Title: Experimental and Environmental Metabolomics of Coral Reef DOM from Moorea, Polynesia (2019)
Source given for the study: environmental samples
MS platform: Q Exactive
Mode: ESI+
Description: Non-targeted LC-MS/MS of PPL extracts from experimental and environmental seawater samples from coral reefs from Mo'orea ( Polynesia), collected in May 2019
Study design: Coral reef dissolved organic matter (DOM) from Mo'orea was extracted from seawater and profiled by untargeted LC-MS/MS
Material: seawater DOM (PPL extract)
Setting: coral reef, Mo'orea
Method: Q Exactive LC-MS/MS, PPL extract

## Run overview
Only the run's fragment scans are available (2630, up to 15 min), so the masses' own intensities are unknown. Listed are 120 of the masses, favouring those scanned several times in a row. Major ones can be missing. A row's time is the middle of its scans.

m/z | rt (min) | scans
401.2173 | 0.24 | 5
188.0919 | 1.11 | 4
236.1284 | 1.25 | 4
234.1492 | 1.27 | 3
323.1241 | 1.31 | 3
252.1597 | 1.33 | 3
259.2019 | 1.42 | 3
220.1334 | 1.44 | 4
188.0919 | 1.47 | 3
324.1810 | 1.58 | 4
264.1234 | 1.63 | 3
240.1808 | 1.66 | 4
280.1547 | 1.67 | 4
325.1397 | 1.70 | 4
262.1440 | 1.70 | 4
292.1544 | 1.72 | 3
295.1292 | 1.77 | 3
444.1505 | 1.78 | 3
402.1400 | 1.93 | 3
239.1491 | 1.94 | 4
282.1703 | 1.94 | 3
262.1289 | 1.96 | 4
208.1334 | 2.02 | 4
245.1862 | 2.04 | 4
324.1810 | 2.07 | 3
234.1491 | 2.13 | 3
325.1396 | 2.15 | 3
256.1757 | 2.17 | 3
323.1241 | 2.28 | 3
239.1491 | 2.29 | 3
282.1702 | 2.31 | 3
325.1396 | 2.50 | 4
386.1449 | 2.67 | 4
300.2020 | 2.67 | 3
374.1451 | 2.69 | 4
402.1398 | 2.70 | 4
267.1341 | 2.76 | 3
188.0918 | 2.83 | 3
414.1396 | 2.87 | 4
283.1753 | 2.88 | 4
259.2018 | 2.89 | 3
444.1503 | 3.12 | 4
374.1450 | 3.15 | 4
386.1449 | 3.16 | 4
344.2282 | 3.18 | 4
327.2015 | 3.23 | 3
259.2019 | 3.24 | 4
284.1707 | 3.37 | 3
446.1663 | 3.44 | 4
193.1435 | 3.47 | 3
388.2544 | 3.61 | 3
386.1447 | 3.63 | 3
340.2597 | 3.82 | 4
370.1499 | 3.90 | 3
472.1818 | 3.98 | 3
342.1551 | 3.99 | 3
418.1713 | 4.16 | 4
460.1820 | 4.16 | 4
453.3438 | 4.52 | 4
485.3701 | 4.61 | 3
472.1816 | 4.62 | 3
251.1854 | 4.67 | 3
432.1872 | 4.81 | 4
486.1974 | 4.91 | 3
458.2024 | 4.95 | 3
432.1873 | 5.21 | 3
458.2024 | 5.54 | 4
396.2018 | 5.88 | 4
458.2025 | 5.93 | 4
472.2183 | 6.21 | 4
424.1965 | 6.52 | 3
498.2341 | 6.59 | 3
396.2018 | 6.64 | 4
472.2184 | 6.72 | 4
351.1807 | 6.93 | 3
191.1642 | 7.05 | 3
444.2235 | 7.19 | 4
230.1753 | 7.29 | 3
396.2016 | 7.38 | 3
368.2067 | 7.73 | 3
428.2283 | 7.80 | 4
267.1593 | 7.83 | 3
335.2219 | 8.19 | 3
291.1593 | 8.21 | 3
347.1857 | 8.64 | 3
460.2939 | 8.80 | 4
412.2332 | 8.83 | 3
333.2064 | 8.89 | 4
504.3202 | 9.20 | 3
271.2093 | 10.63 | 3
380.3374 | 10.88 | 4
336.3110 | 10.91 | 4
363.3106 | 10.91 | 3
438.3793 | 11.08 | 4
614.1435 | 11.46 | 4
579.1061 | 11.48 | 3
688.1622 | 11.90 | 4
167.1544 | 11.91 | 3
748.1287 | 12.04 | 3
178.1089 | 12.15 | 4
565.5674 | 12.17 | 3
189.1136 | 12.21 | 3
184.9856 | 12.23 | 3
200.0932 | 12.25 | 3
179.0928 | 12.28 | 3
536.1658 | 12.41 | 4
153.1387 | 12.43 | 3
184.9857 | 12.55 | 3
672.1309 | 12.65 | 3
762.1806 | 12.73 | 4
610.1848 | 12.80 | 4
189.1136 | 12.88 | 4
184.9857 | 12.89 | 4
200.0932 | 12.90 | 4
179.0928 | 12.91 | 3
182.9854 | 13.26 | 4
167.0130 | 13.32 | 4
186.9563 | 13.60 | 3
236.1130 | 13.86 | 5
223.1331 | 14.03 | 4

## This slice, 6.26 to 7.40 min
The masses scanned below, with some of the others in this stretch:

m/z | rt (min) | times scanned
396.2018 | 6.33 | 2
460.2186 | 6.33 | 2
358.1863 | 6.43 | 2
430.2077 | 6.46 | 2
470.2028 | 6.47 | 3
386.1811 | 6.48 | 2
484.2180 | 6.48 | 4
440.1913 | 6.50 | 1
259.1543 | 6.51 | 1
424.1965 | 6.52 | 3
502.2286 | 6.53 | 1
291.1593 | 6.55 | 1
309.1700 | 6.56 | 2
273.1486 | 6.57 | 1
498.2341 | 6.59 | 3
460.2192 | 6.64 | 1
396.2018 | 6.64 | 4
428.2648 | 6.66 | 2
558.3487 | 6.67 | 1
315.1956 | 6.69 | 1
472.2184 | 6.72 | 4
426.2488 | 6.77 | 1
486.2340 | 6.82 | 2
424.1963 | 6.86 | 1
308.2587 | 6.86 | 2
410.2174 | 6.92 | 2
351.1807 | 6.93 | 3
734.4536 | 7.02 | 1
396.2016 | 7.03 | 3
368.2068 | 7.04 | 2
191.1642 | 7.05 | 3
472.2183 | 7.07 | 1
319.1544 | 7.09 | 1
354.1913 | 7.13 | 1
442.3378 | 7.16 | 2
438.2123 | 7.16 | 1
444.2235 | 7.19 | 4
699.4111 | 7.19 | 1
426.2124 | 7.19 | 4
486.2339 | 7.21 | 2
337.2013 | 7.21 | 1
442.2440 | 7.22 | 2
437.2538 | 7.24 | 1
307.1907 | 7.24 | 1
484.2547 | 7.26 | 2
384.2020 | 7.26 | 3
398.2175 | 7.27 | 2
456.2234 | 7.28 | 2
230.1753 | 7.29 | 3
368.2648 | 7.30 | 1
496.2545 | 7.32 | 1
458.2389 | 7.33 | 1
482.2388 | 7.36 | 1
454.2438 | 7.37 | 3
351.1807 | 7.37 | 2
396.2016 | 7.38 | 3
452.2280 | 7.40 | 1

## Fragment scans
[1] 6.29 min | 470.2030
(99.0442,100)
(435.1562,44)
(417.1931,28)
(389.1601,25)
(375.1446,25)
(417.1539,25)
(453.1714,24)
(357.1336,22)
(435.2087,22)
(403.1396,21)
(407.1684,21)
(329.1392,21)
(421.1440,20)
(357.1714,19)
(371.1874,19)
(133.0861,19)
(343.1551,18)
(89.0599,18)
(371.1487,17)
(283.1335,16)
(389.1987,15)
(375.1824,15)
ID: Likely formula C22H28O10 ([M+NH4]+, ion C22H32NO10+). Estimated probability 0.91.
Peak formulas, by exact mass: 417.1539 C22H25O8+; 403.1396 C21H23O8+; 389.1601 C21H25O7+; 375.1446 C20H23O7+; 371.1487 C21H23O6+; 357.1714 C21H25O5+; 357.1336 C20H21O6+; 343.1551 C20H23O5+; 329.1392 C19H21O5+; 133.0861 C6H13O3+; 99.0442 C5H7O2+; 89.0599 C4H9O2+

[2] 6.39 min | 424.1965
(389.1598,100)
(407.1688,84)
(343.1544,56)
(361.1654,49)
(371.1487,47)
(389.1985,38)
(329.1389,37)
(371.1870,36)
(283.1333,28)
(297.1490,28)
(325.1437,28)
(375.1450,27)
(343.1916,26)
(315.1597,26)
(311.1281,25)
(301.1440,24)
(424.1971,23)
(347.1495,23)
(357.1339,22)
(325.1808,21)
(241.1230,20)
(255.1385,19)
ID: Likely formula C21H26O8 ([M+NH4]+, ion C21H30NO8+). Estimated probability 0.94.
Peak formulas, by exact mass: 424.1971 C21H30NO8+ precursor; 389.1598 C21H25O7+; 375.1450 C20H23O7+; 371.1487 C21H23O6+; 361.1654 C20H25O6+; 357.1339 C20H21O6+; 347.1495 C19H23O6+; 343.1544 C20H23O5+; 329.1389 C19H21O5+; 325.1437 C20H21O4+; 315.1597 C19H23O4+; 311.1281 C19H19O4+; 301.1440 C18H21O4+; 297.1490 C19H21O3+; 283.1333 C18H19O3+; 255.1385 C17H19O2+; 241.1230 C16H17O2+

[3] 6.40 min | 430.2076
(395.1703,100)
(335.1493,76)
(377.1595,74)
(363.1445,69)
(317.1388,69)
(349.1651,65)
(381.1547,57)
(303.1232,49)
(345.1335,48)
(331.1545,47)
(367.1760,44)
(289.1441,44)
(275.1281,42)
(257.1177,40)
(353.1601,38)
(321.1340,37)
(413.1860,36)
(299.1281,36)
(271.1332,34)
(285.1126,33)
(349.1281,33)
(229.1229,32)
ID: Likely formula C20H28O9 ([M+NH4]+, ion C20H32NO9+). Estimated probability 0.98.
Peak formulas, by exact mass: 395.1703 C20H27O8+; 381.1547 C19H25O8+; 377.1595 C20H25O7+; 367.1760 C19H27O7+; 363.1445 C19H23O7+; 353.1601 C18H25O7+; 349.1651 C19H25O6+; 349.1281 C18H21O7+; 345.1335 C19H21O6+; 335.1493 C18H23O6+; 331.1545 C19H23O5+; 321.1340 C17H21O6+; 317.1388 C18H21O5+; 303.1232 C17H19O5+; 299.1281 C18H19O4+; 289.1441 C17H21O4+; 285.1126 C17H17O4+; 271.1332 C17H19O3+; 229.1229 C15H17O2+

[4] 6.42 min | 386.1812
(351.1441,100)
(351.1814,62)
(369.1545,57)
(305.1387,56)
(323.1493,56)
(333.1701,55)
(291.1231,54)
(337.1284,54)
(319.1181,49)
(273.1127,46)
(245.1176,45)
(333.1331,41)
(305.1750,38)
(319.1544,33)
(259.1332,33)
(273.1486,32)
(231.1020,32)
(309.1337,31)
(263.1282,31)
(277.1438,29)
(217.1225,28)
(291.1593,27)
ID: Likely formula C18H24O8 ([M+NH4]+, ion C18H28NO8+). Estimated probability 0.99.
Peak formulas, by exact mass: 369.1545 C18H25O8+; 351.1441 C18H23O7+; 337.1284 C17H21O7+; 333.1331 C18H21O6+; 323.1493 C17H23O6+; 319.1181 C17H19O6+; 309.1337 C16H21O6+; 305.1387 C17H21O5+; 291.1593 C17H23O4+; 291.1231 C16H19O5+; 277.1438 C16H21O4+; 273.1486 C17H21O3+; 273.1127 C16H17O4+; 263.1282 C15H19O4+; 259.1332 C16H19O3+; 245.1176 C15H17O3+; 217.1225 C14H17O2+

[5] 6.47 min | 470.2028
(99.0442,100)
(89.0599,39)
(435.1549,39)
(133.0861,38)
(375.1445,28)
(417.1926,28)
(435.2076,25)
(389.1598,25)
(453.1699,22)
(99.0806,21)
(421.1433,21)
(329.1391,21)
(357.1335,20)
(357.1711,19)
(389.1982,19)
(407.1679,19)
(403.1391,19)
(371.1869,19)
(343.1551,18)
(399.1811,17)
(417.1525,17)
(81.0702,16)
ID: Likely formula C22H28O10 ([M+NH4]+, ion C22H32NO10+). Estimated probability 0.92.
Peak formulas, by exact mass: 403.1391 C21H23O8+; 389.1598 C21H25O7+; 375.1445 C20H23O7+; 357.1711 C21H25O5+; 357.1335 C20H21O6+; 343.1551 C20H23O5+; 329.1391 C19H21O5+; 133.0861 C6H13O3+; 99.0806 C6H11O+; 99.0442 C5H7O2+; 89.0599 C4H9O2+; 81.0702 C6H9+

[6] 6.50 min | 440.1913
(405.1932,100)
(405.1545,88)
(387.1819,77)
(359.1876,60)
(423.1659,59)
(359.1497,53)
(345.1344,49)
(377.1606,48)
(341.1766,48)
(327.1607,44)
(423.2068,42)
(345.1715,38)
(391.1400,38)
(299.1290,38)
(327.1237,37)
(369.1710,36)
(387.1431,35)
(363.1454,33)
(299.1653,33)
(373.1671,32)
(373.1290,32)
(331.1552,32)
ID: Likely formula C21H26O9 ([M+NH4]+, ion C21H30NO9+). Estimated probability 0.94.
Peak formulas, by exact mass: 423.1659 C21H27O9+; 405.1545 C21H25O8+; 391.1400 C20H23O8+; 387.1431 C21H23O7+; 377.1606 C20H25O7+; 373.1290 C20H21O7+; 363.1454 C19H23O7+; 359.1497 C20H23O6+; 345.1344 C19H21O6+; 331.1552 C19H23O5+; 327.1237 C19H19O5+; 299.1653 C19H23O3+; 299.1290 C18H19O4+

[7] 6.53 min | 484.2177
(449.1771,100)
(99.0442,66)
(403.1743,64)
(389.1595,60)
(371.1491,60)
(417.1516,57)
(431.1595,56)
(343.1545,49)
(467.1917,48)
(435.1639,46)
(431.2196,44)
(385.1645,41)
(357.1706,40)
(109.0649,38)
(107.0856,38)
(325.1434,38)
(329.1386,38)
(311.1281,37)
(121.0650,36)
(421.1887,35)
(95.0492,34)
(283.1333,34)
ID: Likely formula C23H30O10 ([M+NH4]+, ion C23H34NO10+). Estimated probability 0.98.
Peak formulas, by exact mass: 467.1917 C23H31O10+; 435.1639 C22H27O9+; 403.1743 C22H27O7+; 389.1595 C21H25O7+; 385.1645 C22H25O6+; 371.1491 C21H23O6+; 357.1706 C21H25O5+; 343.1545 C20H23O5+; 325.1434 C20H21O4+; 121.0650 C8H9O+; 109.0649 C7H9O+; 107.0856 C8H11+; 99.0442 C5H7O2+; 95.0492 C6H7O+

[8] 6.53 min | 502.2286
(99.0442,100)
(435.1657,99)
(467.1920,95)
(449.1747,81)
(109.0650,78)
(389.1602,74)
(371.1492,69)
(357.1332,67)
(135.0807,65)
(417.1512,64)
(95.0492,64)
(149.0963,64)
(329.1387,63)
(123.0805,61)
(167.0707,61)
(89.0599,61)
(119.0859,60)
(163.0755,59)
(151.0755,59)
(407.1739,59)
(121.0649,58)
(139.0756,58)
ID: Ion formula probably C23H36NO11+. Estimated probability 0.56.
Peak formulas, by exact mass: 467.1920 C23H31O10+; 435.1657 C22H27O9+; 389.1602 C21H25O7+; 371.1492 C21H23O6+; 357.1332 C20H21O6+; 167.0707 C9H11O3+; 163.0755 C10H11O2+; 151.0755 C9H11O2+; 149.0963 C10H13O+; 139.0756 C8H11O2+; 135.0807 C9H11O+; 123.0805 C8H11O+; 121.0649 C8H9O+; 119.0859 C9H11+; 109.0650 C7H9O+; 99.0442 C5H7O2+; 95.0492 C6H7O+; 89.0599 C4H9O2+

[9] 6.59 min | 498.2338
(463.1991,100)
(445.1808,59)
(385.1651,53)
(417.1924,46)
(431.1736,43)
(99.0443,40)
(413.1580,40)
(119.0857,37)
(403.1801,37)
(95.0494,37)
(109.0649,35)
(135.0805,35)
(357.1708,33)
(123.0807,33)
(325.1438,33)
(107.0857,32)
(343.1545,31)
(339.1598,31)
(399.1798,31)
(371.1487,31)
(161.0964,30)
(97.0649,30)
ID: Composition C24H36NO10+; not identified further. Estimated probability 1.00.
Peak formulas, by exact mass: 417.1924 C23H29O7+; 399.1798 C23H27O6+; 385.1651 C22H25O6+; 371.1487 C21H23O6+; 357.1708 C21H25O5+; 339.1598 C21H23O4+; 161.0964 C11H13O+; 135.0805 C9H11O+; 123.0807 C8H11O+; 119.0857 C9H11+; 109.0649 C7H9O+; 107.0857 C8H11+; 99.0443 C5H7O2+; 97.0649 C6H9O+; 95.0494 C6H7O+

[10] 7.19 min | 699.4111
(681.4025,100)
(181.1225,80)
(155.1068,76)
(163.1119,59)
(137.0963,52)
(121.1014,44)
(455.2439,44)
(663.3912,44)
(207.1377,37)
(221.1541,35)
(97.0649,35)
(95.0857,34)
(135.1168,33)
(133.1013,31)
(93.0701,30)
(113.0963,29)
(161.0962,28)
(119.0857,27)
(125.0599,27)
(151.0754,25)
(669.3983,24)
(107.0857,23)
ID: Ion formula probably C40H59O10+. Estimated probability 0.89.
Peak formulas, by exact mass: 681.4025 C40H57O9+; 669.3983 C39H57O9+; 663.3912 C40H55O8+; 455.2439 C27H35O6+; 221.1541 C14H21O2+; 207.1377 C13H19O2+; 181.1225 C11H17O2+; 163.1119 C11H15O+; 161.0962 C11H13O+; 155.1068 C9H15O2+; 151.0754 C9H11O2+; 137.0963 C9H13O+; 135.1168 C10H15+; 133.1013 C10H13+; 125.0599 C7H9O2+; 121.1014 C9H13+; 119.0857 C9H11+; 113.0963 C7H13O+; 107.0857 C8H11+; 97.0649 C6H9O+; 95.0857 C7H11+; 93.0701 C7H9+

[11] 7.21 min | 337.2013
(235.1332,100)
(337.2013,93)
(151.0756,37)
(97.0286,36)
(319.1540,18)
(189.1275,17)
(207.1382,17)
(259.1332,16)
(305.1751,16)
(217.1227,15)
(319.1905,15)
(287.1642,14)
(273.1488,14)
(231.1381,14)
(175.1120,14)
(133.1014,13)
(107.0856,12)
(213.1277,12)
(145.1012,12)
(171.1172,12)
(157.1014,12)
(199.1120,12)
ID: Composition C19H29O5+; not identified further. Estimated probability 0.99.
Peak formulas, by exact mass: 337.2013 C19H29O5+ precursor; 319.1905 C19H27O4+; 305.1751 C18H25O4+; 287.1642 C18H23O3+; 273.1488 C17H21O3+; 259.1332 C16H19O3+; 235.1332 C14H19O3+; 231.1381 C15H19O2+; 217.1227 C14H17O2+; 207.1382 C13H19O2+; 189.1275 C13H17O+; 175.1120 C12H15O+; 171.1172 C13H15+; 157.1014 C12H13+; 151.0756 C9H11O2+; 145.1012 C11H13+; 133.1014 C10H13+; 107.0856 C8H11+; 97.0286 C5H5O2+

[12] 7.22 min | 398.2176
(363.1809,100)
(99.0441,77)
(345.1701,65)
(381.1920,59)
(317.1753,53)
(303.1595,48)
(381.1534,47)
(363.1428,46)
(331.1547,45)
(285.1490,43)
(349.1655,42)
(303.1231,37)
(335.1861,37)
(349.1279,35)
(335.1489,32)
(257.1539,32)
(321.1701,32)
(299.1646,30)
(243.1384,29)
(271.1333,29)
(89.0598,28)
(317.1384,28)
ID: Likely formula C20H28O7 ([M+NH4]+, ion C20H32NO7+). Estimated probability 0.96.
Peak formulas, by exact mass: 381.1920 C20H29O7+; 363.1809 C20H27O6+; 349.1655 C19H25O6+; 345.1701 C20H25O5+; 335.1861 C19H27O5+; 335.1489 C18H23O6+; 331.1547 C19H23O5+; 321.1701 C18H25O5+; 317.1753 C19H25O4+; 317.1384 C18H21O5+; 303.1595 C18H23O4+; 303.1231 C17H19O5+; 299.1646 C19H23O3+; 285.1490 C18H21O3+; 271.1333 C17H19O3+; 257.1539 C17H21O2+; 99.0441 C5H7O2+; 89.0598 C4H9O2+

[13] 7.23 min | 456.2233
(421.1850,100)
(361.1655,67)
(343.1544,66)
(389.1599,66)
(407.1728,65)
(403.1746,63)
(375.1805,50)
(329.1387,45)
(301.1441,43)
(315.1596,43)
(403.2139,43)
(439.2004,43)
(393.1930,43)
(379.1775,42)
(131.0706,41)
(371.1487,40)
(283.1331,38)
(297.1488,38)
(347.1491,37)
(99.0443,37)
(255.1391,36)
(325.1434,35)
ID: Likely formula C22H30O9 ([M+NH4]+, ion C22H34NO9+). Estimated probability 0.96.
Peak formulas, by exact mass: 421.1850 C22H29O8+; 403.1746 C22H27O7+; 389.1599 C21H25O7+; 375.1805 C21H27O6+; 371.1487 C21H23O6+; 361.1655 C20H25O6+; 347.1491 C19H23O6+; 343.1544 C20H23O5+; 329.1387 C19H21O5+; 325.1434 C20H21O4+; 315.1596 C19H23O4+; 297.1488 C19H21O3+; 131.0706 C6H11O3+; 99.0443 C5H7O2+

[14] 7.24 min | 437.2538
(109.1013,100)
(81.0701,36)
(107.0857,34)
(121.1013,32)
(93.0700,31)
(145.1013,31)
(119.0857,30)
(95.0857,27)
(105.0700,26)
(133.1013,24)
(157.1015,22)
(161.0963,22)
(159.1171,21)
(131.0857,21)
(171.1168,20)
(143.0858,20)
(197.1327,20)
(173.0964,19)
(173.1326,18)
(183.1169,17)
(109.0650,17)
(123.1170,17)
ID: Likely formula C24H36O7 ([M+H]+, ion C24H37O7+). Estimated probability 0.96.
Peak formulas, by exact mass: 197.1327 C15H17+; 183.1169 C14H15+; 173.1326 C13H17+; 173.0964 C12H13O+; 171.1168 C13H15+; 161.0963 C11H13O+; 159.1171 C12H15+; 157.1015 C12H13+; 145.1013 C11H13+; 143.0858 C11H11+; 133.1013 C10H13+; 131.0857 C10H11+; 123.1170 C9H15+; 121.1013 C9H13+; 119.0857 C9H11+; 109.1013 C8H13+; 109.0650 C7H9O+; 107.0857 C8H11+; 105.0700 C8H9+; 95.0857 C7H11+; 93.0700 C7H9+; 81.0701 C6H9+

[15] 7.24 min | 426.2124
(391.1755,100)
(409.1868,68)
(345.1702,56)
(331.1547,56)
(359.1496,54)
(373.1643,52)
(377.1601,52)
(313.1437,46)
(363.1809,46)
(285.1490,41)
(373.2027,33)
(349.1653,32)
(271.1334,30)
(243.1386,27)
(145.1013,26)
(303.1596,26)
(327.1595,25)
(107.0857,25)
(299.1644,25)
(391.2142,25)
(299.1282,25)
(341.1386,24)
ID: Likely formula C21H28O8 ([M+NH4]+, ion C21H32NO8+). Estimated probability 0.98.
Peak formulas, by exact mass: 409.1868 C21H29O8+; 391.1755 C21H27O7+; 377.1601 C20H25O7+; 373.1643 C21H25O6+; 363.1809 C20H27O6+; 359.1496 C20H23O6+; 349.1653 C19H25O6+; 345.1702 C20H25O5+; 341.1386 C20H21O5+; 331.1547 C19H23O5+; 327.1595 C20H23O4+; 313.1437 C19H21O4+; 303.1596 C18H23O4+; 299.1644 C19H23O3+; 299.1282 C18H19O4+; 285.1490 C18H21O3+; 243.1386 C16H19O2+; 145.1013 C11H13+; 107.0857 C8H11+

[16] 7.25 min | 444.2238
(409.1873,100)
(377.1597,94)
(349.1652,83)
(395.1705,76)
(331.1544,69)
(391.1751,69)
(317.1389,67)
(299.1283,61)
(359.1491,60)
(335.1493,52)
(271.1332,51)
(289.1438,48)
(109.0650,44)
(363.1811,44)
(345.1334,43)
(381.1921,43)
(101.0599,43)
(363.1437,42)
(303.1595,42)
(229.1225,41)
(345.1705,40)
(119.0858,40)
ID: Likely formula C21H30O9 ([M+NH4]+, ion C21H34NO9+). Estimated probability 0.93.
Peak formulas, by exact mass: 409.1873 C21H29O8+; 395.1705 C20H27O8+; 391.1751 C21H27O7+; 381.1921 C20H29O7+; 377.1597 C20H25O7+; 363.1811 C20H27O6+; 363.1437 C19H23O7+; 359.1491 C20H23O6+; 349.1652 C19H25O6+; 345.1705 C20H25O5+; 345.1334 C19H21O6+; 335.1493 C18H23O6+; 331.1544 C19H23O5+; 317.1389 C18H21O5+; 303.1595 C18H23O4+; 299.1283 C18H19O4+; 229.1225 C15H17O2+; 119.0858 C9H11+; 109.0650 C7H9O+; 101.0599 C5H9O2+

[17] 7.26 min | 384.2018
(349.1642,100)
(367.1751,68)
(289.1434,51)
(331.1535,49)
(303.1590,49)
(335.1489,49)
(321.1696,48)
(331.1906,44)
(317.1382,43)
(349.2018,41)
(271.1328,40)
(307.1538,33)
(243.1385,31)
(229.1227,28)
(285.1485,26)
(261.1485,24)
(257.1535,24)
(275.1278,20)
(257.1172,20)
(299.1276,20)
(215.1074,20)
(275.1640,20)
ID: Likely formula C19H26O7 ([M+NH4]+, ion C19H30NO7+). Estimated probability 0.96.
Peak formulas, by exact mass: 367.1751 C19H27O7+; 349.1642 C19H25O6+; 335.1489 C18H23O6+; 331.1535 C19H23O5+; 321.1696 C18H25O5+; 317.1382 C18H21O5+; 307.1538 C17H23O5+; 303.1590 C18H23O4+; 299.1276 C18H19O4+; 289.1434 C17H21O4+; 285.1485 C18H21O3+; 275.1640 C17H23O3+; 275.1278 C16H19O4+; 271.1328 C17H19O3+; 261.1485 C16H21O3+; 257.1535 C17H21O2+; 257.1172 C16H17O3+; 243.1385 C16H19O2+

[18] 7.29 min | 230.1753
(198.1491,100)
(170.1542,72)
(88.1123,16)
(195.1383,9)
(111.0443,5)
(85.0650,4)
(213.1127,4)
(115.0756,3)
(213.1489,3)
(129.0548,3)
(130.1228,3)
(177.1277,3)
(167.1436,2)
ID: Composition C12H24NO3+; not identified further. Estimated probability 1.00. Likely class: Fatty Acyls.
Peak formulas, by exact mass: 198.1491 C11H20NO2+; 195.1383 C12H19O2+; 170.1542 C10H20NO+; 111.0443 C6H7O2+; 88.1123 C5H14N+; 85.0650 C5H9O+

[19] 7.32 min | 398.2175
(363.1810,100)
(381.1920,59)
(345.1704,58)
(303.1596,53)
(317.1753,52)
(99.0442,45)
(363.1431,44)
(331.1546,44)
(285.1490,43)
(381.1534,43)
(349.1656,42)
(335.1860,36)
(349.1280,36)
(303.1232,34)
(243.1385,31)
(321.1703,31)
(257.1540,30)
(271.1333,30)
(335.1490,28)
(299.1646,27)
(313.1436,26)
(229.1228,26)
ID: Likely formula C20H28O7 ([M+NH4]+, ion C20H32NO7+). Estimated probability 0.97.
Peak formulas, by exact mass: 381.1920 C20H29O7+; 363.1810 C20H27O6+; 349.1656 C19H25O6+; 345.1704 C20H25O5+; 335.1860 C19H27O5+; 335.1490 C18H23O6+; 331.1546 C19H23O5+; 321.1703 C18H25O5+; 317.1753 C19H25O4+; 313.1436 C19H21O4+; 303.1596 C18H23O4+; 303.1232 C17H19O5+; 299.1646 C19H23O3+; 285.1490 C18H21O3+; 271.1333 C17H19O3+; 257.1540 C17H21O2+; 99.0442 C5H7O2+

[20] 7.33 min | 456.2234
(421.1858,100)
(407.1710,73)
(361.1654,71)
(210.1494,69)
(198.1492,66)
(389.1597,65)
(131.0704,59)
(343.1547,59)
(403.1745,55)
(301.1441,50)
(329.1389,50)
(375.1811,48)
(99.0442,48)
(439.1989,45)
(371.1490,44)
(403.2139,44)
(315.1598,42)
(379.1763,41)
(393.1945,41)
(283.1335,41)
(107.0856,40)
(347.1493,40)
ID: Composition C22H34NO9+; not identified further. Estimated probability 1.00.
Peak formulas, by exact mass: 421.1858 C22H29O8+; 407.1710 C21H27O8+; 403.1745 C22H27O7+; 389.1597 C21H25O7+; 379.1763 C20H27O7+; 375.1811 C21H27O6+; 371.1490 C21H23O6+; 361.1654 C20H25O6+; 347.1493 C19H23O6+; 343.1547 C20H23O5+; 329.1389 C19H21O5+; 315.1598 C19H23O4+; 210.1494 C12H20NO2+; 198.1492 C11H20NO2+; 131.0704 C6H11O3+; 107.0856 C8H11+; 99.0442 C5H7O2+

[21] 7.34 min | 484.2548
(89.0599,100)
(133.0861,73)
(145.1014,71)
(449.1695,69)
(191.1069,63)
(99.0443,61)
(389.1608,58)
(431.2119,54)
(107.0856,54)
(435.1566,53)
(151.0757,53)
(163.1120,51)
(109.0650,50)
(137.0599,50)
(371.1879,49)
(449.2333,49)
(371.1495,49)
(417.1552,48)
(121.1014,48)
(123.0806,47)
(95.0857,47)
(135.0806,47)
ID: Composition C24H38NO9+; not identified further. Estimated probability 0.91.
Peak formulas, by exact mass: 389.1608 C21H25O7+; 371.1495 C21H23O6+; 191.1069 C12H15O2+; 163.1120 C11H15O+; 151.0757 C9H11O2+; 145.1014 C11H13+; 137.0599 C8H9O2+; 135.0806 C9H11O+; 133.0861 C6H13O3+; 123.0806 C8H11O+; 121.1014 C9H13+; 109.0650 C7H9O+; 107.0856 C8H11+; 99.0443 C5H7O2+; 95.0857 C7H11+; 89.0599 C4H9O2+

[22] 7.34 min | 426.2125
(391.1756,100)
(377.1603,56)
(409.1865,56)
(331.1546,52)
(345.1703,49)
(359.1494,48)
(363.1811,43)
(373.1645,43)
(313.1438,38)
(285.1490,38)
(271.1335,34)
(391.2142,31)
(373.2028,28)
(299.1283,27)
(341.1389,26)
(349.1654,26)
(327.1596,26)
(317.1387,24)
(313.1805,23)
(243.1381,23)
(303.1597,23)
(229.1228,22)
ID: Likely formula C21H28O8 ([M+NH4]+, ion C21H32NO8+). Estimated probability 0.99.
Peak formulas, by exact mass: 409.1865 C21H29O8+; 391.1756 C21H27O7+; 377.1603 C20H25O7+; 373.1645 C21H25O6+; 363.1811 C20H27O6+; 359.1494 C20H23O6+; 349.1654 C19H25O6+; 345.1703 C20H25O5+; 341.1389 C20H21O5+; 331.1546 C19H23O5+; 327.1596 C20H23O4+; 317.1387 C18H21O5+; 313.1805 C20H25O3+; 313.1438 C19H21O4+; 303.1597 C18H23O4+; 299.1283 C18H19O4+; 285.1490 C18H21O3+; 243.1381 C16H19O2+; 229.1228 C15H17O2+

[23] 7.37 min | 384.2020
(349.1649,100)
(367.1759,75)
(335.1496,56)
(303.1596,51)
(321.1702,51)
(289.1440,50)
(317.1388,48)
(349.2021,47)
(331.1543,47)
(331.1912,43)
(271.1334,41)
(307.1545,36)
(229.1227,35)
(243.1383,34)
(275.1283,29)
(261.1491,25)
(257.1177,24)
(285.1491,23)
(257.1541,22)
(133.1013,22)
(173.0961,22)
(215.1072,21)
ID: Likely formula C19H26O7 ([M+NH4]+, ion C19H30NO7+). Estimated probability 0.99.
Peak formulas, by exact mass: 367.1759 C19H27O7+; 349.1649 C19H25O6+; 335.1496 C18H23O6+; 331.1543 C19H23O5+; 321.1702 C18H25O5+; 317.1388 C18H21O5+; 307.1545 C17H23O5+; 303.1596 C18H23O4+; 289.1440 C17H21O4+; 285.1491 C18H21O3+; 275.1283 C16H19O4+; 271.1334 C17H19O3+; 261.1491 C16H21O3+; 257.1541 C17H21O2+; 257.1177 C16H17O3+; 243.1383 C16H19O2+; 173.0961 C12H13O+; 133.1013 C10H13+

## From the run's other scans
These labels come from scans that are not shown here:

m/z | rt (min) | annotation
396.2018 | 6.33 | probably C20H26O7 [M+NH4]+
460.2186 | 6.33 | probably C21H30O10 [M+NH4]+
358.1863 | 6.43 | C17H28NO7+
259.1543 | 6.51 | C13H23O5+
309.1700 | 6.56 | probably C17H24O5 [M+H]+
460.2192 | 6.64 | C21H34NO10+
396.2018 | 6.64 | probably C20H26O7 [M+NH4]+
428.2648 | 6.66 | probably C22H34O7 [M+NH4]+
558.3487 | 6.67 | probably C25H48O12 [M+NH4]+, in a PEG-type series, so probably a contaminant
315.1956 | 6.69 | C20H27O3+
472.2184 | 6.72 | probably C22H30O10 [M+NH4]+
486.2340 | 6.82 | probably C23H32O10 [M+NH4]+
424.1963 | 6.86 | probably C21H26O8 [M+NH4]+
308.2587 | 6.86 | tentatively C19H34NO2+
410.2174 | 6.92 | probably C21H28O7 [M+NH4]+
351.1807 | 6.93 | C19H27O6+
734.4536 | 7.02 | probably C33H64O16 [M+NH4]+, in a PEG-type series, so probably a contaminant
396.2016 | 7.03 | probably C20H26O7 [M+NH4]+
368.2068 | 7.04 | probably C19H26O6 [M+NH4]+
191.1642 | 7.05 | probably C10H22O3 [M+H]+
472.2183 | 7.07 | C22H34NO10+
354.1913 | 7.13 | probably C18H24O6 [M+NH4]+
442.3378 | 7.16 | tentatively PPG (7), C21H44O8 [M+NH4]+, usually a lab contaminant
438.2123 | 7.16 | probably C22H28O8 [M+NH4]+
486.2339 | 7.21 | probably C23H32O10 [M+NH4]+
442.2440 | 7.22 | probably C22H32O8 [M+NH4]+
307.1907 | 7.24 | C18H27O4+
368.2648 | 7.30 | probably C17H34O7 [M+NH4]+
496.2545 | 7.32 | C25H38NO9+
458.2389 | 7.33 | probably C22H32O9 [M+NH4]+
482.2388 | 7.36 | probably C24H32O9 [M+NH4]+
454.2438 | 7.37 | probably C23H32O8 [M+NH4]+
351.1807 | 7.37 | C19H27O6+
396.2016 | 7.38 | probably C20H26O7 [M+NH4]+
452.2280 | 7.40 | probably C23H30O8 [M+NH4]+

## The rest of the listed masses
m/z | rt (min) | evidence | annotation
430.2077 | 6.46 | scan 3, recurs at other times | probably C20H28O9 [M+NH4]+ (perhaps background, or a peak's tail)
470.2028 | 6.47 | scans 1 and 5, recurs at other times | probably C22H28O10 [M+NH4]+ (perhaps background, or a peak's tail)
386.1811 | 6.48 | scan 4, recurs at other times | probably C18H24O8 [M+NH4]+ (perhaps background, or a peak's tail)
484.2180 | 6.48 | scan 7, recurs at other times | probably C23H30O10 [M+NH4]+ (perhaps background, or a peak's tail)
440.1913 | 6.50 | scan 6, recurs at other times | probably C21H26O9 [M+NH4]+ (perhaps background, or a peak's tail)
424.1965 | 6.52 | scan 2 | probably C21H26O8 [M+NH4]+
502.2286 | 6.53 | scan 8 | tentatively C23H36NO11+
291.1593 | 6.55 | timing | probably [M+H-H2O]+ of the molecule that gives 309.1700 (C17H24O5)
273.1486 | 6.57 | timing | probably [M+H-2H2O]+ of the molecule that gives 309.1700 (C17H24O5)
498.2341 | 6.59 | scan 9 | C24H36NO10+
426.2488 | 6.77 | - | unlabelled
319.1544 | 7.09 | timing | probably [M+H-H2O]+ of the molecule that gives 354.1913 (C18H24O6)
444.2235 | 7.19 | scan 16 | probably C21H30O9 [M+NH4]+
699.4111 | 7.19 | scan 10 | tentatively C40H59O10+
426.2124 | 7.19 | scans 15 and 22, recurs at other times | probably C21H28O8 [M+NH4]+ (perhaps background, or a peak's tail)
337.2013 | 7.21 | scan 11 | C19H29O5+
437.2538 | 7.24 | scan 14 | probably C24H36O7 [M+H]+
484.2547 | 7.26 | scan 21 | C24H38NO9+
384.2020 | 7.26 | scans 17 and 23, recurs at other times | probably C19H26O7 [M+NH4]+ (perhaps background, or a peak's tail)
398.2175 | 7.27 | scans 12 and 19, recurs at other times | probably C20H28O7 [M+NH4]+ (perhaps background, or a peak's tail)
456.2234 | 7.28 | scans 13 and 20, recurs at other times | probably C22H30O9 [M+NH4]+ (perhaps background, or a peak's tail)
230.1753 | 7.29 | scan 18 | C12H24NO3+

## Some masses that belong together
- At 6.56 min, 3 masses probably come from one molecule, C17H24O5: 309.1700 [M+H]+, 291.1593 [M+H-H2O]+ and 273.1486 [M+H-2H2O]+.
- At 7.13 min, 2 masses probably come from one molecule, C18H24O6: 354.1913 [M+NH4]+ and 319.1544 [M+H-H2O]+.